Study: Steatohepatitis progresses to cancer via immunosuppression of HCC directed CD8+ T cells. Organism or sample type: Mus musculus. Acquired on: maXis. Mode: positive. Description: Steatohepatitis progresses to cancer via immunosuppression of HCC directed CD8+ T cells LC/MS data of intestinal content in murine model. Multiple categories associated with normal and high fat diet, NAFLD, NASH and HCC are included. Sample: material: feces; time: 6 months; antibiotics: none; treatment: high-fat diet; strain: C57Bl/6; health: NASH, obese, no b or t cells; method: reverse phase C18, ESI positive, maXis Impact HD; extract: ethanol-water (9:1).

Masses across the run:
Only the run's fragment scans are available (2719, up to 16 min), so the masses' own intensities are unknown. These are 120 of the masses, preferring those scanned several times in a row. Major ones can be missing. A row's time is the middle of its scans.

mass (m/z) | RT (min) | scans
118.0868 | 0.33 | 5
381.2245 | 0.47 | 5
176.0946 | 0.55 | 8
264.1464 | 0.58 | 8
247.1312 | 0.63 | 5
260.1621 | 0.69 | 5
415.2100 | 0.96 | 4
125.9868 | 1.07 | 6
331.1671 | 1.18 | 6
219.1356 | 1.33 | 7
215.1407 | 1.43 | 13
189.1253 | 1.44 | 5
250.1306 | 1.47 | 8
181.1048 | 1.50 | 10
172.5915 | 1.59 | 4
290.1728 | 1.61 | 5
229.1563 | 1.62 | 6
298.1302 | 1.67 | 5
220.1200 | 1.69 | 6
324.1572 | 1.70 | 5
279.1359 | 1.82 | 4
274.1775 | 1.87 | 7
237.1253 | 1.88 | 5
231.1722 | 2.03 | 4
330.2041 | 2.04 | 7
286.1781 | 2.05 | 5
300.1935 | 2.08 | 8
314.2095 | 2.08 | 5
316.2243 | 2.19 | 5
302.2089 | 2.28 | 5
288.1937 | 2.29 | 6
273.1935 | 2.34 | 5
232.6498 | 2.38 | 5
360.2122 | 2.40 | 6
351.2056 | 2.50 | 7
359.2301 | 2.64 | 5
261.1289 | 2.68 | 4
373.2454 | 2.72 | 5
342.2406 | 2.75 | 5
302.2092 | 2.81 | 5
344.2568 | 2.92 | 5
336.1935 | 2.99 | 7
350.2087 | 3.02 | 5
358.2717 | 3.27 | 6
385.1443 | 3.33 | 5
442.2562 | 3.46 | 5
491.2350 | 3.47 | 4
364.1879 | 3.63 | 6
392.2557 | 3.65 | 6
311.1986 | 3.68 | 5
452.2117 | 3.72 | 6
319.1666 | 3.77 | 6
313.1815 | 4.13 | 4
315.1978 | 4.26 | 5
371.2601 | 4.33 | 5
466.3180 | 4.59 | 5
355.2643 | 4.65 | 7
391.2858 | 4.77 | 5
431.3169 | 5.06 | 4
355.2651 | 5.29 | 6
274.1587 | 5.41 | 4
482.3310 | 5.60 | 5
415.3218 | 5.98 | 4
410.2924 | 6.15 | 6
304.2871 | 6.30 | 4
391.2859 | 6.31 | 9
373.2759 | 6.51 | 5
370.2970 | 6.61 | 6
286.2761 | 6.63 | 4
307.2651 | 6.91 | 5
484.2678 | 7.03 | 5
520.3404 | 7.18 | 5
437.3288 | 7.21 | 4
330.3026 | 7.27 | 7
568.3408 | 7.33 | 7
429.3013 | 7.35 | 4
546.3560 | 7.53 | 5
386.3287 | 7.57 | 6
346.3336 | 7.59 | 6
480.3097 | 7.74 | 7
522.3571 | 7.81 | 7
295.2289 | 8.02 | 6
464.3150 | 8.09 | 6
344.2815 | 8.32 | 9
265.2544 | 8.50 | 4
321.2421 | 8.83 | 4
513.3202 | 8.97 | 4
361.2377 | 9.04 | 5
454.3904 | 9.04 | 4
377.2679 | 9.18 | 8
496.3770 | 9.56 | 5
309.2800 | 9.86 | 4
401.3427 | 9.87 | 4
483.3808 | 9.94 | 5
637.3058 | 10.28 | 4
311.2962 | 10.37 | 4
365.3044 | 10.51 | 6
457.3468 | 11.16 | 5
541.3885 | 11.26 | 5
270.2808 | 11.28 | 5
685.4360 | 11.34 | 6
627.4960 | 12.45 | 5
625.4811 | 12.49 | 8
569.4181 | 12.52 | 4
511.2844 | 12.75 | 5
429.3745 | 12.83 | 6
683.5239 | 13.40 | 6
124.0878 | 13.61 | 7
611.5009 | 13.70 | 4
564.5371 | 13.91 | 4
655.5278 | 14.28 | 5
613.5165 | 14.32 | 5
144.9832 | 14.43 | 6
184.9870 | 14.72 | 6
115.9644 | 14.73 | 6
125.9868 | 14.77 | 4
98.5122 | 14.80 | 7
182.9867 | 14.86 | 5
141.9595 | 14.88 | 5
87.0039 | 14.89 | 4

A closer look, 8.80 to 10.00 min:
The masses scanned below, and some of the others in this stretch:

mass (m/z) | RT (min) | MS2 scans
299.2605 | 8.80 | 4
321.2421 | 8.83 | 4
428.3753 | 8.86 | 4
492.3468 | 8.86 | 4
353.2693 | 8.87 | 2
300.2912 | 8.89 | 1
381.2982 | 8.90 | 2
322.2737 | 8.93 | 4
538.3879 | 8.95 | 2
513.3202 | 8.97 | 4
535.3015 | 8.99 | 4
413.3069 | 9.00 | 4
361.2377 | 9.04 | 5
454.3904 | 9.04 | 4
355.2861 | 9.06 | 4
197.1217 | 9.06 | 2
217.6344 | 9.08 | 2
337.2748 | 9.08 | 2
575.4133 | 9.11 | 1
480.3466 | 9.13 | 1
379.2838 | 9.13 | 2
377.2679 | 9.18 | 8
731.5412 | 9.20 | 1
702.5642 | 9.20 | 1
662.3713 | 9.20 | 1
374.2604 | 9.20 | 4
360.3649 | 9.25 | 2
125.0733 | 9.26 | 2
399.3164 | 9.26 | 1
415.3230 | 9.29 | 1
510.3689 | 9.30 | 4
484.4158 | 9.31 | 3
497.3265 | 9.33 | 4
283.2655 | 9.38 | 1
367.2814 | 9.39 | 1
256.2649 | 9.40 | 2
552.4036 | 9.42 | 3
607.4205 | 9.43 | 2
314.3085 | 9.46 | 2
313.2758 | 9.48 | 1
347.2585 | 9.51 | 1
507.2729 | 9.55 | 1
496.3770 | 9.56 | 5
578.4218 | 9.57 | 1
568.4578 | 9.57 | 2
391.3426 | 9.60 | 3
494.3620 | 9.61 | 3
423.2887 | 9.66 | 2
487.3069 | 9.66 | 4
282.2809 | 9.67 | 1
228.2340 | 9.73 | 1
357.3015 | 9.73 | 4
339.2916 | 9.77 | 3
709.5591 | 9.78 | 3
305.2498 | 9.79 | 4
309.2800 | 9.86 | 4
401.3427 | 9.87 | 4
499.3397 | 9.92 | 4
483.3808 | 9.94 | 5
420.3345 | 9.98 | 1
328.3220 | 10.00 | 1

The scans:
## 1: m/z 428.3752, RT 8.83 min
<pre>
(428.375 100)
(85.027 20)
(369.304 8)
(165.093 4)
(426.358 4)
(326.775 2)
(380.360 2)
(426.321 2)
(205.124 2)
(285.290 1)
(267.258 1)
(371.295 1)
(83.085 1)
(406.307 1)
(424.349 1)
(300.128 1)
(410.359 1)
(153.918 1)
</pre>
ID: Composition C25H50NO4+; not identified further.
Fragment ions:
  83.085: C6H11+
  85.027: C4H5O2+
  165.093: C10H13O2+
  205.124: C13H17O2+
  369.304: C22H41O4+
  428.375: precursor

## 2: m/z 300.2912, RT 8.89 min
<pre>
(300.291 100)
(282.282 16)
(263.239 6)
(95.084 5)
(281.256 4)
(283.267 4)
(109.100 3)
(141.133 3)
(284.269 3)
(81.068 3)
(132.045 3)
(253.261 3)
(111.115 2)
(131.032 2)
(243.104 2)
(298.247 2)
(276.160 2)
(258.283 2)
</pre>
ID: Composition C18H38NO2+; not identified further.
Fragment ions:
  95.084: C7H11+
  109.100: C8H13+
  258.283: C16H36NO+
  282.282: C18H36NO+
  283.267: C18H35O2+
  300.291: precursor

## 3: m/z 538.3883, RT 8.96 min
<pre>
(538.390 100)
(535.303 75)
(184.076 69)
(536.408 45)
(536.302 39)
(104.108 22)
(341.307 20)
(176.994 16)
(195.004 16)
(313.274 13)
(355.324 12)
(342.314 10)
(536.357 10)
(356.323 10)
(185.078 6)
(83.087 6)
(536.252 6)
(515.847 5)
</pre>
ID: LPC 19:0, C27H56NO7P, [M+H]+; lysophosphatidylcholine by its class-specific fragments.
Fragment ions:
  83.087: C6H11+
  104.108: C5H14NO+
  176.994: C5H6O5P+
  195.004: C5H8O6P+
  313.274: C19H37O3+
  341.307: C21H41O3+
  355.324: C22H43O3+
  538.390: precursor

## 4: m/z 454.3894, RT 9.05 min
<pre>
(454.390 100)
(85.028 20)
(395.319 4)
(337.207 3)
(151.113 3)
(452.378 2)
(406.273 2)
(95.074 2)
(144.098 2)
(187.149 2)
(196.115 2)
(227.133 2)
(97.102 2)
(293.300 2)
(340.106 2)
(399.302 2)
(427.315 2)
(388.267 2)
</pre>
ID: Tentative composition C27H52NO4+.
Fragment ions:
  85.028: C4H5O2+
  97.102: C7H13+
  151.113: C10H15O+
  187.149: C14H19+
  395.319: C24H43O4+
  454.390: precursor

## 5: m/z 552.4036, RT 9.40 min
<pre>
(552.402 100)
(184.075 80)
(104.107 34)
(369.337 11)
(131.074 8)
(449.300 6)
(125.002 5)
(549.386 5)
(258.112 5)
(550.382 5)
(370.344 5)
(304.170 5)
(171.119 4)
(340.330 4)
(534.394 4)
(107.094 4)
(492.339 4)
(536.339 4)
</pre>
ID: Lipid: LPC 20:0 (C28H58NO7P, [M+H]+).
Fragment ions:
  104.107: C5H14NO+
  125.002: C2H6O4P+
  171.119: C13H15+
  369.337: C23H45O3+
  449.300: C23H46O6P+
  534.394: C28H57NO6P+
  552.402: precursor

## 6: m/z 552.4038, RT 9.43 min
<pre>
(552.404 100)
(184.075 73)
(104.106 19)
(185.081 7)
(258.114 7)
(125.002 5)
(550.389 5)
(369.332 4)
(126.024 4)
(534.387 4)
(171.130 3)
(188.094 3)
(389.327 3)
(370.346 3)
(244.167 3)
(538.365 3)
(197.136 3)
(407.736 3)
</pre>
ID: LPC 20:0, C28H58NO7P, [M+H]+; lysophosphatidylcholine by its class-specific fragments. The spectrum gives chain length, not branching or attachment site.
Fragment ions:
  104.106: C5H14NO+
  125.002: C2H6O4P+
  188.094: C8H14NO4+
  552.404: precursor

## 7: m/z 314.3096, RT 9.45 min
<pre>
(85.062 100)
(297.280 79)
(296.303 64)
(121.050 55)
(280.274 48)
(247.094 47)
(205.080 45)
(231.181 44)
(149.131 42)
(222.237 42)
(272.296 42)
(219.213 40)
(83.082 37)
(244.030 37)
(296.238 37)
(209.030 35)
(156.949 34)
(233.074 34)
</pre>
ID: Tentative composition C19H40NO2+.

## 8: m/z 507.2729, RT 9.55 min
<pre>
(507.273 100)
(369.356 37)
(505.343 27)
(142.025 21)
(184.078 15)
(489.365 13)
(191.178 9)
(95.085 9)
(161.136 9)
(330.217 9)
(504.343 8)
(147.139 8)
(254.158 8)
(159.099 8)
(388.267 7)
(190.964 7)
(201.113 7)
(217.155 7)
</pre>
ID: Low-mass fragments fit 147.139 C8H19O2+.

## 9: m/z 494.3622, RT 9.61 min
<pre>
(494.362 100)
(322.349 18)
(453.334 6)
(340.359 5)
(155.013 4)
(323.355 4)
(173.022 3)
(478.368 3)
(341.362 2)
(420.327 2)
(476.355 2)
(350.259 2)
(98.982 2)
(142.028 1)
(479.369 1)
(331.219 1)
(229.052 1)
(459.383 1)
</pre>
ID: Composition C25H53NO6P+; not identified further. Class: Glycerophospholipids.
Fragment ions:
  322.349: C22H44N+
  340.359: C22H46NO+
  420.327: C22H47NO4P+
  453.334: C23H50O6P+
  476.355: C25H51NO5P+
  494.362: precursor

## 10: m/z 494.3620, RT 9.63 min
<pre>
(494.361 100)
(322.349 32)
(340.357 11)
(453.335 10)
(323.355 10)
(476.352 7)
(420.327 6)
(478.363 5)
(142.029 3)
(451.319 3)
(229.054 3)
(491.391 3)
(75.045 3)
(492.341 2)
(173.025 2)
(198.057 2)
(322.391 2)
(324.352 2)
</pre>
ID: Composition C25H53NO6P+; not identified further.
Fragment ions:
  75.045: C3H7O2+
  322.349: C22H44N+
  340.357: C22H46NO+
  420.327: C22H47NO4P+
  451.319: C23H48O6P+
  453.335: C23H50O6P+
  476.352: C25H51NO5P+
  494.361: precursor

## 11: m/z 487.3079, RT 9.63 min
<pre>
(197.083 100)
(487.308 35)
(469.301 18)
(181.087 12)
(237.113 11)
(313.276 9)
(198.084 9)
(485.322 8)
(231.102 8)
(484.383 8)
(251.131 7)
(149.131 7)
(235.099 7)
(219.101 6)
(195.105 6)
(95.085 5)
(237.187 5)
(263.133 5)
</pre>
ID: Composition C29H43O6+; not identified further.
Fragment ions:
  95.085: C7H11+
  181.087: C10H13O3+
  197.083: C10H13O4+
  219.101: C13H15O3+
  231.102: C14H15O3+
  235.099: C13H15O4+
  237.113: C13H17O4+
  237.187: C15H25O2+
  251.131: C14H19O4+
  313.276: C19H37O3+
  469.301: C29H41O5+
  487.308: precursor

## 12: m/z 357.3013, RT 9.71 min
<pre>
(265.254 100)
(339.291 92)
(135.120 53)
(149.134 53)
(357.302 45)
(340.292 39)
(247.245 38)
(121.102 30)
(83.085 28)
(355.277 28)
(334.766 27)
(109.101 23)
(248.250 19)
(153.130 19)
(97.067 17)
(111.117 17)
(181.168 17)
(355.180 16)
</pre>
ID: Composition C21H41O4+; not identified further.
Fragment ions:
  83.085: C6H11+
  97.067: C6H9O+
  109.101: C8H13+
  111.117: C8H15+
  121.102: C9H13+
  149.134: C11H17+
  247.245: C18H31+
  265.254: C18H33O+
  339.291: C21H39O3+
  357.302: precursor

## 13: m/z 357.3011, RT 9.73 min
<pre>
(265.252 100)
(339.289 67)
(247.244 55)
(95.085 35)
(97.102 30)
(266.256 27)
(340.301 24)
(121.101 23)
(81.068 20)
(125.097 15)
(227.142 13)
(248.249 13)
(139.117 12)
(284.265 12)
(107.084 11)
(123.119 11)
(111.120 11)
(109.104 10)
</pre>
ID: Composition C21H41O4+; not identified further.
Fragment ions:
  95.085: C7H11+
  97.102: C7H13+
  107.084: C8H11+
  109.104: C8H13+
  121.101: C9H13+
  123.119: C9H15+
  125.097: C8H13O+
  247.244: C18H31+
  265.252: C18H33O+
  339.289: C21H39O3+

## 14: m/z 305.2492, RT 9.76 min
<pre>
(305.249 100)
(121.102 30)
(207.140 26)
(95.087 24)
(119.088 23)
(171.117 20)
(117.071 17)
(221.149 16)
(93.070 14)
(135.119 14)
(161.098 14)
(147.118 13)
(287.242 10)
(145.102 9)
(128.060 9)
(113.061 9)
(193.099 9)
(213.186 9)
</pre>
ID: Composition C20H33O2+; not identified further.
Fragment ions:
  93.070: C7H9+
  95.087: C7H11+
  113.061: C6H9O2+
  117.071: C9H9+
  119.088: C9H11+
  121.102: C9H13+
  135.119: C10H15+
  145.102: C11H13+
  147.118: C11H15+
  161.098: C11H13O+
  207.140: C13H19O2+
  213.186: C13H25O2+
  305.249: precursor

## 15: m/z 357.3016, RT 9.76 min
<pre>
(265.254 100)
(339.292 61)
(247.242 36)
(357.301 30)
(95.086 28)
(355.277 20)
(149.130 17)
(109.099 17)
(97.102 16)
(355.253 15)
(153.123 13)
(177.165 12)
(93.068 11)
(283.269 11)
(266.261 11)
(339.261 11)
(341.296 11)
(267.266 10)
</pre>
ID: Composition C21H41O4+; not identified further.
Fragment ions:
  95.086: C7H11+
  97.102: C7H13+
  177.165: C13H21+
  247.242: C18H31+
  265.254: C18H33O+
  339.292: C21H39O3+
  357.301: precursor

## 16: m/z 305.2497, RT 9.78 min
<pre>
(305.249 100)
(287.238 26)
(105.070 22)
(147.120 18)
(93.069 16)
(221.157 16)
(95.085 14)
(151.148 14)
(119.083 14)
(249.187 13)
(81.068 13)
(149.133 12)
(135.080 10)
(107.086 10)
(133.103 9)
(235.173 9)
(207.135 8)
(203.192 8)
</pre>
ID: Composition C20H33O2+; not identified further.
Fragment ions:
  81.068: C6H9+
  93.069: C7H9+
  95.085: C7H11+
  105.070: C8H9+
  107.086: C8H11+
  133.103: C10H13+
  135.080: C9H11O+
  149.133: C11H17+
  151.148: C11H19+
  221.157: C14H21O2+
  235.173: C15H23O2+
  249.187: C16H25O2+
  287.238: C20H31O+
  305.249: precursor

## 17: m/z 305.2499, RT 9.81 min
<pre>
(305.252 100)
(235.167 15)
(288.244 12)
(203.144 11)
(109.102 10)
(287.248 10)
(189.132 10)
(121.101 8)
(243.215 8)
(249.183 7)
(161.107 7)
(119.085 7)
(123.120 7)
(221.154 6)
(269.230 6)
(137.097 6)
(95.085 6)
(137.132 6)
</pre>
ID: Composition C20H33O2+; not identified further.

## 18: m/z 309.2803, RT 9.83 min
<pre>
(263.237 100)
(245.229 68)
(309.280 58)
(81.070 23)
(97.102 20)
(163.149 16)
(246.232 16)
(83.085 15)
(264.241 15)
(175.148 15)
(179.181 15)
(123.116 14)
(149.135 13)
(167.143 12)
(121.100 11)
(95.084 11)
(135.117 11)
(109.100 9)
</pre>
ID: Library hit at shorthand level: FA 18:2 ethyl ester | C20H36O2 | [M+H]+.
Fragment ions:
  81.070: C6H9+
  83.085: C6H11+
  95.084: C7H11+
  97.102: C7H13+
  109.100: C8H13+
  123.116: C9H15+
  135.117: C10H15+
  149.135: C11H17+
  163.149: C12H19+
  167.143: C11H19O+
  179.181: C13H23+
  245.229: C18H29+
  263.237: C18H31O+
  309.280: precursor

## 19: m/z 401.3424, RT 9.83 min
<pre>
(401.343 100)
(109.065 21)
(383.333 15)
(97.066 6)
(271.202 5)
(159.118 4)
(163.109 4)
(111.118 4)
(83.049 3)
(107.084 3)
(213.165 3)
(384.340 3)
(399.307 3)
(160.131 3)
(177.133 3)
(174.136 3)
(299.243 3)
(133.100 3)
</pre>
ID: Composition C27H45O2+; not identified further. Class: Steroids and steroid derivatives.
Chance of each structure for C27H44O2 [M+H]+:
  0.10 7-alpha-hydroxy-4-cholesten-3-one, CC(C)CCCC(C)C1CCC2C3C(O)CC4=CC(=O)CCC4(C)C3CCC12C
  0.05 CC(C)CCCC(C)C1(O)CCC2C3CCC4=CC(=O)CCC4(C)C3CCC21C
  0.05 CCC(CCC(C)(C)O)C1CCC2C3CCC4=CC(=O)CCC4(C)C3CCC12C
  0.05 CC(C)CC(O)CC(C)C1CCC2C3CCC4=CC(=O)CCC4(C)C3CCC12C
  0.04 CC(C)CCC(O)C(C)C1CCC2C3CCC4=CC(=O)CCC4(C)C3CCC12C
  0.71 not listed
Fragment ions:
  83.049: C5H7O+
  97.066: C6H9O+
  109.065: C7H9O+
  111.118: C8H15+
  133.100: C10H13+
  159.118: C12H15+
  213.165: C16H21+
  383.333: C27H43O+
  401.343: precursor

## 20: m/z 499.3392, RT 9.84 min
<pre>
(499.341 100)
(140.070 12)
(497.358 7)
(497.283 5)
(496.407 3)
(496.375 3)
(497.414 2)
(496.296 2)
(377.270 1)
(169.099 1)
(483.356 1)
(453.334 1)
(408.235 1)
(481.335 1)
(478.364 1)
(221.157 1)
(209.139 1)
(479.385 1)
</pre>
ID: Tentative composition C24H52O8P+. A better scan would help confirm this.

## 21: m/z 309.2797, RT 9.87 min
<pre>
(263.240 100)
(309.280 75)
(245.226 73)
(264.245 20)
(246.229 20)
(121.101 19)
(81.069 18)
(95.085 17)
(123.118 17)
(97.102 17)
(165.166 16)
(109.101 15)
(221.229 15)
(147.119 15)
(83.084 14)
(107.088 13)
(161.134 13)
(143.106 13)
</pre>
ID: C20H37O2+; most likely C20H36O2 as [M+H]+. No structure assigned.
Fragment ions:
  81.069: C6H9+
  95.085: C7H11+
  97.102: C7H13+
  109.101: C8H13+
  121.101: C9H13+
  123.118: C9H15+
  143.106: C8H15O2+
  147.119: C11H15+
  161.134: C12H17+
  165.166: C12H21+
  221.229: C16H29+
  245.226: C18H29+
  263.240: C18H31O+
  309.280: precursor

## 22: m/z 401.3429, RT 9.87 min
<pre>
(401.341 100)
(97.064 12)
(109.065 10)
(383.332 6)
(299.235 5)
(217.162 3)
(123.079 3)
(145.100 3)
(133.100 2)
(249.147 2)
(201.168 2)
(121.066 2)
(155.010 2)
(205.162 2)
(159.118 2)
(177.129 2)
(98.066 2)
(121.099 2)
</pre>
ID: Composition C27H45O2+; not identified further.
Chance of each structure for C27H44O2 [M+H]+:
  0.04 CC(C)CC(O)CC(C)C1CCC2C3CCC4=CC(=O)CCC4(C)C3CCC12C
  0.03 3-oxocholest-4-en-26-ol, CC(CO)CCCC(C)C1CCC2C3CCC4=CC(=O)CCC4(C)C3CCC12C
  0.03 CC(C)CCC(O)C(C)C1CCC2C3CCC4=CC(=O)CCC4(C)C3CCC12C
  0.90 not listed
Fragment ions:
  97.064: C6H9O+
  109.065: C7H9O+
  121.066: C8H9O+
  123.079: C8H11O+
  133.100: C10H13+
  159.118: C12H15+
  177.129: C12H17O+
  205.162: C14H21O+
  217.162: C15H21O+
  299.235: C21H31O+
  383.332: C27H43O+
  401.341: precursor

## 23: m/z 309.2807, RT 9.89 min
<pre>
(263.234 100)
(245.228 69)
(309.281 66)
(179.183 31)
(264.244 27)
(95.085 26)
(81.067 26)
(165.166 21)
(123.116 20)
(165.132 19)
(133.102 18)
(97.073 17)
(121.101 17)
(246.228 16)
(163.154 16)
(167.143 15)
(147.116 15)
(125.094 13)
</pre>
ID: Composition C20H37O2+; not identified further.
Fragment ions:
  95.085: C7H11+
  121.101: C9H13+
  123.116: C9H15+
  133.102: C10H13+
  147.116: C11H15+
  165.166: C12H21+
  167.143: C11H19O+
  245.228: C18H29+
  309.281: precursor

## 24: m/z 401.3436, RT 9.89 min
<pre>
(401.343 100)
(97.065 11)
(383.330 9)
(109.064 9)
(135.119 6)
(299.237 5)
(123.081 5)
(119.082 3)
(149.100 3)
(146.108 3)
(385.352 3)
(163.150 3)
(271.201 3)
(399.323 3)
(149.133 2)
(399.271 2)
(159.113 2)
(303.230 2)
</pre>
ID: Composition C27H45O2+; not identified further.
Chance of each structure for C27H44O2 [M+H]+:
  0.25 alfacalcidol, C=C1C(=CC=C2CCCC3(C)C2CCC3C(C)CCCC(C)C)CC(O)CC1O
  0.04 CC(C)CCCC(C)C1CCC2C3CCC4=CC(=O)CCC4(C)C3C(O)CC12C
  0.04 CC(C)CC(O)CC(C)C1CCC2C3CCC4=CC(=O)CCC4(C)C3CCC12C
  0.04 CC(C)CCC(O)C(C)C1CCC2C3CCC4=CC(=O)CCC4(C)C3CCC12C
  0.63 not listed
Fragment ions:
  97.065: C6H9O+
  109.064: C7H9O+
  123.081: C8H11O+
  135.119: C10H15+
  149.133: C11H17+
  163.150: C12H19+
  299.237: C21H31O+
  303.230: C20H31O2+
  383.330: C27H43O+
  401.343: precursor

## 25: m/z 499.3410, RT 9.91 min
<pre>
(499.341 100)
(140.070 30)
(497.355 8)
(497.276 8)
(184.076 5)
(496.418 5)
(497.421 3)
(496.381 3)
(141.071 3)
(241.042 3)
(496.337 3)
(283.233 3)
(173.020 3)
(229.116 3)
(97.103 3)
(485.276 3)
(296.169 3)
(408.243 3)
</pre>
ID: Tentative composition C24H52O8P+. A better scan would help confirm this.

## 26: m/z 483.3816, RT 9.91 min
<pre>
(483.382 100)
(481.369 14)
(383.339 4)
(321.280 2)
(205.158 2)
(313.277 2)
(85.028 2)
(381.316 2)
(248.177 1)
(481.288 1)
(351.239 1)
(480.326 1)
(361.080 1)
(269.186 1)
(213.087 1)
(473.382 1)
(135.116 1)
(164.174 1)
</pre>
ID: Composition C30H52NaO3+; not identified further. A better scan would help confirm this.

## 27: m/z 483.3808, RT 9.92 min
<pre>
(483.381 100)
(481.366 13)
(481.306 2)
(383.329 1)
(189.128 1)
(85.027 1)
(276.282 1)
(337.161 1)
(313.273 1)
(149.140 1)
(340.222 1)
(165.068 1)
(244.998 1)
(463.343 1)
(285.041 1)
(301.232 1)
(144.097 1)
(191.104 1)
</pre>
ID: Composition C30H52NaO3+; not identified further. A better scan would help confirm this.

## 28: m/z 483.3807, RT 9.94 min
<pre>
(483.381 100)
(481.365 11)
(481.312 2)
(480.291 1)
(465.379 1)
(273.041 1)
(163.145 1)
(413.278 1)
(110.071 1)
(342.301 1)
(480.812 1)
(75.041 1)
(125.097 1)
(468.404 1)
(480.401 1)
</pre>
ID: Composition C30H52NaO3+; not identified further. A better scan would help confirm this.

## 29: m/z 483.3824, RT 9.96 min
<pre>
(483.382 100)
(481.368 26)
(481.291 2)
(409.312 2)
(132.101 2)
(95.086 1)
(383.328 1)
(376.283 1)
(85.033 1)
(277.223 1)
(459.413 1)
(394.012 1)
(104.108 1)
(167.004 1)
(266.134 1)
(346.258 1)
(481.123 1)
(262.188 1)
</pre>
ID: Composition C30H52NaO3+; not identified further. A better scan would help confirm this.

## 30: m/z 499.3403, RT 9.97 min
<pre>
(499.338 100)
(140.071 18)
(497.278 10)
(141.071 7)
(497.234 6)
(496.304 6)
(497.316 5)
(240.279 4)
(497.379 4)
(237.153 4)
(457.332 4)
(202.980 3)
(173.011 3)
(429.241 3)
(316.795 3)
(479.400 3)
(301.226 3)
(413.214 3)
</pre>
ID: Tentative composition C24H52O8P+. A better scan would help confirm this.

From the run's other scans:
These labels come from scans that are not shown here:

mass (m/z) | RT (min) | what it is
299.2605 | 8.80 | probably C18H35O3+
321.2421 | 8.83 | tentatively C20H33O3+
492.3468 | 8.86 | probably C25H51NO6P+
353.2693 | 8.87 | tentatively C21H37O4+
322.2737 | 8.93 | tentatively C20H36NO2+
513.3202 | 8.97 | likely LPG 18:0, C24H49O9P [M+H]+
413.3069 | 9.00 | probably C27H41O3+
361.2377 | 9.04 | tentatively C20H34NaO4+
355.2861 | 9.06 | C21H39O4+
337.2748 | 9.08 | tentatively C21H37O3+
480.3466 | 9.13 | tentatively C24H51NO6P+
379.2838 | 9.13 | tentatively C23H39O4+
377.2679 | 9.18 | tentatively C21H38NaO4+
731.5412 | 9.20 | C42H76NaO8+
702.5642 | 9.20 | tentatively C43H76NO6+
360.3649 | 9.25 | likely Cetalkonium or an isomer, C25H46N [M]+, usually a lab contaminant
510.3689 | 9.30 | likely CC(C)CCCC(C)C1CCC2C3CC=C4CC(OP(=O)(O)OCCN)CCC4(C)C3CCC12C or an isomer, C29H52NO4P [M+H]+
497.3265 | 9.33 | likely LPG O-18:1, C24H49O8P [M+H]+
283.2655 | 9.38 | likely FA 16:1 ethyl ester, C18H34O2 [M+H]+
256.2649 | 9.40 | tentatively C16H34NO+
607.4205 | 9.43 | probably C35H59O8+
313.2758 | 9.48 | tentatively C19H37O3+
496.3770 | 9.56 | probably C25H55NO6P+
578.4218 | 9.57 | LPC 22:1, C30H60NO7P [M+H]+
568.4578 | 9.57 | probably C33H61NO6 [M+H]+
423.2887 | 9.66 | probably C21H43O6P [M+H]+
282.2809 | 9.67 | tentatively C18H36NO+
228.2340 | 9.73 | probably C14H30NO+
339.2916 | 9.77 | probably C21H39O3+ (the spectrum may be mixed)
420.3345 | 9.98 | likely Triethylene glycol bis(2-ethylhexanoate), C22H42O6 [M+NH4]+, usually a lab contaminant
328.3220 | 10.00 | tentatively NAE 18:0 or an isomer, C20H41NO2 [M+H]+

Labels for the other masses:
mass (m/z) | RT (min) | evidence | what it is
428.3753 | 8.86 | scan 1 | C25H50NO4+
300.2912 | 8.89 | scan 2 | C18H38NO2+
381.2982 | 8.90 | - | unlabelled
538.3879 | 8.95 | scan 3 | LPC 19:0, C27H56NO7P [M+H]+
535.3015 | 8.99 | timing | probably [M+Na]+ of the molecule that gives 513.3202 (likely LPG 18:0)
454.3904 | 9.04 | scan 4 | tentatively C27H52NO4+
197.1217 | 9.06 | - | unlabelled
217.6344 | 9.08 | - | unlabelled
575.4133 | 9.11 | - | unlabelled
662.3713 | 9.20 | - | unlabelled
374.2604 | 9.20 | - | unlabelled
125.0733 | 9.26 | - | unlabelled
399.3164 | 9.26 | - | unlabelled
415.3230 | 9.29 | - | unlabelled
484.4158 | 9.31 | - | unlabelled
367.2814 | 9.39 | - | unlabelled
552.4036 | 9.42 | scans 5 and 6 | LPC 20:0, C28H58NO7P [M+H]+
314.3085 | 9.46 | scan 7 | tentatively C19H40NO2+
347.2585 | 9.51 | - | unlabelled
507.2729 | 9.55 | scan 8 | unlabelled
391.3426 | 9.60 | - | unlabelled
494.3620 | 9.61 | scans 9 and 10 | C25H53NO6P+
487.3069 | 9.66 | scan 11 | C29H43O6+
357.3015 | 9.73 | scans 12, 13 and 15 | C21H41O4+
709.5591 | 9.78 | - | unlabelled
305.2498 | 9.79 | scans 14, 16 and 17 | C20H33O2+
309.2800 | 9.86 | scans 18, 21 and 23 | putatively FA 18:2 ethyl ester, C20H36O2 [M+H]+
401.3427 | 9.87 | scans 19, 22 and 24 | C27H45O2+
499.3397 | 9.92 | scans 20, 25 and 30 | tentatively C24H52O8P+
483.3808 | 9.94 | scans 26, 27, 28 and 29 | probably C30H52NaO3+

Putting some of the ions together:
- At 8.97 min, 2 masses probably come from one molecule, likely LPG 18:0 (C24H49O9P): 513.3202 [M+H]+ and 535.3015 [M+Na]+.